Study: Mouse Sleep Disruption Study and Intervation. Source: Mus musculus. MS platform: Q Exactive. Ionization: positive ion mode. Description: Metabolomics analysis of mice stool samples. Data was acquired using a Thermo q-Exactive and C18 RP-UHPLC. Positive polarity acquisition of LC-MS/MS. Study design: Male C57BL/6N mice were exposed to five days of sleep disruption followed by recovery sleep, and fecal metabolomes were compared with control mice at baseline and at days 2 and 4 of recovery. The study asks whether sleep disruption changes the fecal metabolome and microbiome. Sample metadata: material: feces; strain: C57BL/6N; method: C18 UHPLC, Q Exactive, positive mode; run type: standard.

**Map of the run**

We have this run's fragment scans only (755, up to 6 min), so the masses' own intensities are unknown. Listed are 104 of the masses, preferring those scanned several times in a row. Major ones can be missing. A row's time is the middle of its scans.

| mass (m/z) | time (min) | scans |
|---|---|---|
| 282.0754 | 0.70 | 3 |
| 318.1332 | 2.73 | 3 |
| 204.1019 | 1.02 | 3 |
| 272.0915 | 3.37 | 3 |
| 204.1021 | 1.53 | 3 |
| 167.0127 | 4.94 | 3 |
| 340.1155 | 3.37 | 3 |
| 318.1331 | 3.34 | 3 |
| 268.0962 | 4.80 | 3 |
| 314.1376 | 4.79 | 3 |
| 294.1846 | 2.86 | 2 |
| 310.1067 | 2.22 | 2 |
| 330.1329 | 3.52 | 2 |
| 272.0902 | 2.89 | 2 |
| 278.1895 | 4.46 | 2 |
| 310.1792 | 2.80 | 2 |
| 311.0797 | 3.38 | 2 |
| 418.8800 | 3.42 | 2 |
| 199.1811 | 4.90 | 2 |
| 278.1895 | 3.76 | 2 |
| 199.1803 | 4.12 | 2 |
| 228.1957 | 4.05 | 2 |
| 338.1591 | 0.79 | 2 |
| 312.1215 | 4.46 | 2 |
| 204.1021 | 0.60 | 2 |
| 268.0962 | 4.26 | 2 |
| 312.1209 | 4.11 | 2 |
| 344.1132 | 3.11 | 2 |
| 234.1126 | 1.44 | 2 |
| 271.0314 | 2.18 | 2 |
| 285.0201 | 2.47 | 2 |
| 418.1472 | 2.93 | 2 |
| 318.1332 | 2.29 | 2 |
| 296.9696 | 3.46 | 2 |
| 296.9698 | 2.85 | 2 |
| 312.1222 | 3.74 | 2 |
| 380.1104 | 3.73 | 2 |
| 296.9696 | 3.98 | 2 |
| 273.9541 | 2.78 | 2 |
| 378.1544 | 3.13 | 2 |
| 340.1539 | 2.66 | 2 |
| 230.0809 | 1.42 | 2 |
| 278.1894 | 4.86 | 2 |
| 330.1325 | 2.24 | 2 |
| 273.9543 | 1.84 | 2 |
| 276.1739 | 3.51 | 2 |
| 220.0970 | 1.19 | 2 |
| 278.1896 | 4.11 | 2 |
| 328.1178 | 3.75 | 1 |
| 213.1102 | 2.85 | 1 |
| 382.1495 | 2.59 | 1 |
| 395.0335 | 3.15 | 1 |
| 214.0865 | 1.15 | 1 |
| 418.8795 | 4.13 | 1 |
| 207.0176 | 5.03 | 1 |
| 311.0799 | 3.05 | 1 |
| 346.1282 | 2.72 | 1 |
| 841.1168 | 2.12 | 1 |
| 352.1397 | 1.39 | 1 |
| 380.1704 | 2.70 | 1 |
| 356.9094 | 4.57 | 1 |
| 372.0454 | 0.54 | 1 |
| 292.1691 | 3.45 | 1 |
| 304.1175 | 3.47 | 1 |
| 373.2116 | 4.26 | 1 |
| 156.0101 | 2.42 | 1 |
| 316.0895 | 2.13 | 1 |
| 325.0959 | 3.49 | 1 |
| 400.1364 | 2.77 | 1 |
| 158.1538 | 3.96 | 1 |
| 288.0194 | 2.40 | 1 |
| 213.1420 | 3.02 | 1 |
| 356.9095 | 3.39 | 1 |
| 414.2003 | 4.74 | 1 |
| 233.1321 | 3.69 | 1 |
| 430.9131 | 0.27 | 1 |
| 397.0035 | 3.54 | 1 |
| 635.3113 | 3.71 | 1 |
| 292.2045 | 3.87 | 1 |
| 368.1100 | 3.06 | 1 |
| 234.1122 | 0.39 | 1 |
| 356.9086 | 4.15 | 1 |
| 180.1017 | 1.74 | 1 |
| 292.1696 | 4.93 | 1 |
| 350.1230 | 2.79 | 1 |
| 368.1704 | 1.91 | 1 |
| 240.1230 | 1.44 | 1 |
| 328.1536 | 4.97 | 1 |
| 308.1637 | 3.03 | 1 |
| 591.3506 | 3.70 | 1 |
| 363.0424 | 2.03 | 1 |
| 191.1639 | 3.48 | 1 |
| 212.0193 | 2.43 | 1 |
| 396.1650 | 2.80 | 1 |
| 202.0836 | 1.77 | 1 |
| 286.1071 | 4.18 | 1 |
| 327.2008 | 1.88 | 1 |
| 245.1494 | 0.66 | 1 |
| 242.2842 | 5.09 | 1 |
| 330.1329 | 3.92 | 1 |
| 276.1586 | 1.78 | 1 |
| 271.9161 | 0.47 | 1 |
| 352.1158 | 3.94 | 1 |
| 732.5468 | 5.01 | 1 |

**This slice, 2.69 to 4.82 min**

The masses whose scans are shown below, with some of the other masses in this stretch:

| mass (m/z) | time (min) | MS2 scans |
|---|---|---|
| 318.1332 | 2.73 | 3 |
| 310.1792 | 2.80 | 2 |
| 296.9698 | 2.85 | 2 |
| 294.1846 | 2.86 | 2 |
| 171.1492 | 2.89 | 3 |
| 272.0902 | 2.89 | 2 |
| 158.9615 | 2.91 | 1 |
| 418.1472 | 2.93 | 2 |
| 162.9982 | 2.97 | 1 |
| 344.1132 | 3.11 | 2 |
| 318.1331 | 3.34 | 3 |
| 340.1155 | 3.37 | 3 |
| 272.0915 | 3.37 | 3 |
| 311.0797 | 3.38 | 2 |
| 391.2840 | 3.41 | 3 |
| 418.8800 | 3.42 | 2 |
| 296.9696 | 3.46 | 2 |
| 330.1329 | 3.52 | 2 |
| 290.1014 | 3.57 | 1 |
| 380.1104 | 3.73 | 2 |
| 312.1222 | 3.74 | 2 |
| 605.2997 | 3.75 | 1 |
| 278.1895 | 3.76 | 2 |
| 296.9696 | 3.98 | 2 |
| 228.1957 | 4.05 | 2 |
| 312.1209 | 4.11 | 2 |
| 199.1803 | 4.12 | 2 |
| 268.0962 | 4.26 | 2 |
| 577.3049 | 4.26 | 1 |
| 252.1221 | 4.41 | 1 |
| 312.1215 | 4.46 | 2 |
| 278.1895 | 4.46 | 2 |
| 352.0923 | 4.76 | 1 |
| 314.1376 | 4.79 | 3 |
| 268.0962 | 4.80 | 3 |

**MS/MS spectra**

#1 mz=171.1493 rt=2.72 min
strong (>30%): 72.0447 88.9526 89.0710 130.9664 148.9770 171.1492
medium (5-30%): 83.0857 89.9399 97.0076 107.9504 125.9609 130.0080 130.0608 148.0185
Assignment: Fragments: 89.0710 C3H9N2O+, 72.0447 C3H6NO+. Best ion formula, uncertain: C9H19N2O+. Some main peaks are unassigned, so the spectrum may be mixed.

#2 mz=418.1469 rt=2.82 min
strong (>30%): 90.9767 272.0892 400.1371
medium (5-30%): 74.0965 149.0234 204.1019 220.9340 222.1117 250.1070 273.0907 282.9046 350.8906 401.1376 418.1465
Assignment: C19H25NNaO8+; most likely C19H25NO8 as [M+Na]+. No structure assigned. Another ion of the same compound would help confirm this. Confidence 0.82.

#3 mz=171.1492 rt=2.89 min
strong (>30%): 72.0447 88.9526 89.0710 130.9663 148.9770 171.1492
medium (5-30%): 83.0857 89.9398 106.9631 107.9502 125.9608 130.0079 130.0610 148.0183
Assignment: Assigned ions: 89.0710 C3H9N2O+, 83.0857 C6H11+, 72.0447 C3H6NO+. Best ion formula, uncertain: C9H19N2O+. Some main peaks are unassigned, so the spectrum may be mixed.

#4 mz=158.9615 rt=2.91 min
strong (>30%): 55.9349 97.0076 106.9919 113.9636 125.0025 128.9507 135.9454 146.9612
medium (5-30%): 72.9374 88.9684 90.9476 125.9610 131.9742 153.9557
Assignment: Reads as salt cluster ion. Confidence 0.80.

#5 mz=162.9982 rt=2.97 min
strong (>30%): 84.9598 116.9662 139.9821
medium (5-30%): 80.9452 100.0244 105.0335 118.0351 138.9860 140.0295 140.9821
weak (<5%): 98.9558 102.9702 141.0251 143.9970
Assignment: Reads as inorganic or metal-containing ion. Confidence 0.80.

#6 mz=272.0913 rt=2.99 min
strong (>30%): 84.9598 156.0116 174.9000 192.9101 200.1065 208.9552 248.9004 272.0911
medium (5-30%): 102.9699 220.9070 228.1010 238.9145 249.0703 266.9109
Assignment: Best ion formula, uncertain: C15H14NO4+. A better scan would help confirm this. Some main peaks are unassigned, so the spectrum may be mixed.

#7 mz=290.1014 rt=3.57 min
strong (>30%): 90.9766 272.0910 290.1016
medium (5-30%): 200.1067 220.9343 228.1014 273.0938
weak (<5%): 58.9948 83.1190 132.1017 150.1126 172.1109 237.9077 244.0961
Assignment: Precursor loses H2O to 272.0910.

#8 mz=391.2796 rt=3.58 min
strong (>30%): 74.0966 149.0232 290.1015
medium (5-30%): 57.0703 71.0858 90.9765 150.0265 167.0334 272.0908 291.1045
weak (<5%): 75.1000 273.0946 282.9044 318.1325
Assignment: Unknown.

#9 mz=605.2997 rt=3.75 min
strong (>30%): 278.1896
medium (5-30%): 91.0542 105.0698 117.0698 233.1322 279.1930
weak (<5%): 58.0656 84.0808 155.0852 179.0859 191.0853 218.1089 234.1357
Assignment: Not annotated.

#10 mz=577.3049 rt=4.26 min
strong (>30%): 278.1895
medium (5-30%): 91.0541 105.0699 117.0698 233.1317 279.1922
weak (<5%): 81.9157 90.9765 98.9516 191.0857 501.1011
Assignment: No annotation.

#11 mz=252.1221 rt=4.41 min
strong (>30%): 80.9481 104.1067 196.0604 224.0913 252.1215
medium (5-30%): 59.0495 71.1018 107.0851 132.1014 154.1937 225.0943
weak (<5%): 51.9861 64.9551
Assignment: Tentatively CCOC(=O)c1cc(C(=O)OCC)c(C)nc1C or a related isomer (C13H17NO4, [M+H]+). Confidence 0.52.
Structure candidates for C13H17NO4 [M+H]+, most likely first:
  CCOC(=O)c1cc(C(=O)OCC)c(C)nc1C (43%)
  other (57%)

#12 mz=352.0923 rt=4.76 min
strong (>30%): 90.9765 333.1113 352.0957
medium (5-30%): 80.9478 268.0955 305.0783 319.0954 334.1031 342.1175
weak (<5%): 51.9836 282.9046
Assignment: Best ion formula, uncertain: C18H19KNO4+. Another ion of the same compound would help confirm this. Some main peaks are unassigned, so the spectrum may be mixed.

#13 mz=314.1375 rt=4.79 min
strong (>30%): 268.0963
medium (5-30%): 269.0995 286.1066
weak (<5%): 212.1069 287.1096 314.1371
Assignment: Peaks explained: 286.1066 C16H16NO4+, 268.0963 C16H14NO3+. [M+H]+ of C18H19NO4: Coumarin 314, CCOC(=O)c1cc2cc3c4c(c2oc1=O)CCCN4CCC3. Confidence 0.93. Class: Coumarins and derivatives.
Structure candidates for C18H19NO4 [M+H]+, most likely first:
  Coumarin 314, CCOC(=O)c1cc2cc3c4c(c2oc1=O)CCCN4CCC3 (93%)
  other (7%)

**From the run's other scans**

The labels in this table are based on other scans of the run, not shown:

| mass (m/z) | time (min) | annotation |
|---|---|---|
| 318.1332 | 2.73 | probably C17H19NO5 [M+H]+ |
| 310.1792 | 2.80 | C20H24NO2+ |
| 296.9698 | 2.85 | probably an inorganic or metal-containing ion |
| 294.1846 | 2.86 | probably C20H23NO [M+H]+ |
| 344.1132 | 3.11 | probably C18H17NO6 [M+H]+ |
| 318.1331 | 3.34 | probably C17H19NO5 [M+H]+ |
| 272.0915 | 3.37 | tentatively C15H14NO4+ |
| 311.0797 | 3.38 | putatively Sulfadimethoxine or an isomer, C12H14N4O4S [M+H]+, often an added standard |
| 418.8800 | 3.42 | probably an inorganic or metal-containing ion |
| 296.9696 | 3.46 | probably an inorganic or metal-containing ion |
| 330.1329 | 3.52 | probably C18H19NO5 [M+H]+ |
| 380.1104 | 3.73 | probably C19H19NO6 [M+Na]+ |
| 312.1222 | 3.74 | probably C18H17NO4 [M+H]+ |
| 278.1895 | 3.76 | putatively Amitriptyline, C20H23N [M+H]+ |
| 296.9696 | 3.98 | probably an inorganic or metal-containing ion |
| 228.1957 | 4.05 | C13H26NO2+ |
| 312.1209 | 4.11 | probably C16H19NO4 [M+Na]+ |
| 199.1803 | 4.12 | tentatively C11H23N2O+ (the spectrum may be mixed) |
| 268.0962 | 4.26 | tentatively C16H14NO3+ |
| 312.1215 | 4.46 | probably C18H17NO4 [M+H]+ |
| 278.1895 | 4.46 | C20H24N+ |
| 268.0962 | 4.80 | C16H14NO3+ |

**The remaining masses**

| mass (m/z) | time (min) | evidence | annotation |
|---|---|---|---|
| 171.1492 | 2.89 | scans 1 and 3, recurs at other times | tentatively C9H19N2O+ (the spectrum may be mixed) (perhaps background, or a peak's tail) |
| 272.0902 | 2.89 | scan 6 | tentatively C15H14NO4+ (the spectrum may be mixed) |
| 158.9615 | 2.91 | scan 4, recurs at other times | probably a salt cluster ion (perhaps background, or a peak's tail) |
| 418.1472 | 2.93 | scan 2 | probably C19H25NO8 [M+Na]+ |
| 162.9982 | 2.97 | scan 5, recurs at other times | probably an inorganic or metal-containing ion (perhaps background, or a peak's tail) |
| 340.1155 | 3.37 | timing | probably [M+Na]+ of the molecule that gives 318.1331 (C17H19NO5) |
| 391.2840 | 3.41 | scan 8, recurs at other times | no label (perhaps background, or a peak's tail) |
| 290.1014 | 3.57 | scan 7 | no label |
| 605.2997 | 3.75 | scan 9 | no label |
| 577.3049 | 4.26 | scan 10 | no label |
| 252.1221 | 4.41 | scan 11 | tentatively CCOC(=O)c1cc(C(=O)OCC)c(C)nc1C or an isomer, C13H17NO4 [M+H]+ |
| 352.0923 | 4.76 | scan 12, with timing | probably [M+K]+ of the molecule that gives 314.1376 (Coumarin 314), usually a lab contaminant |
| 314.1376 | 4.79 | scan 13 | Coumarin 314, C18H19NO4 [M+H]+, usually a lab contaminant |

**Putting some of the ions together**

- At 3.34 min, 2 masses probably come from one molecule, C17H19NO5: 318.1331 [M+H]+ and 340.1155 [M+Na]+.
- At 4.79 min, 2 masses probably come from one molecule, Coumarin 314 (C18H19NO4), usually a lab contaminant: 314.1376 [M+H]+ and 352.0923 [M+K]+.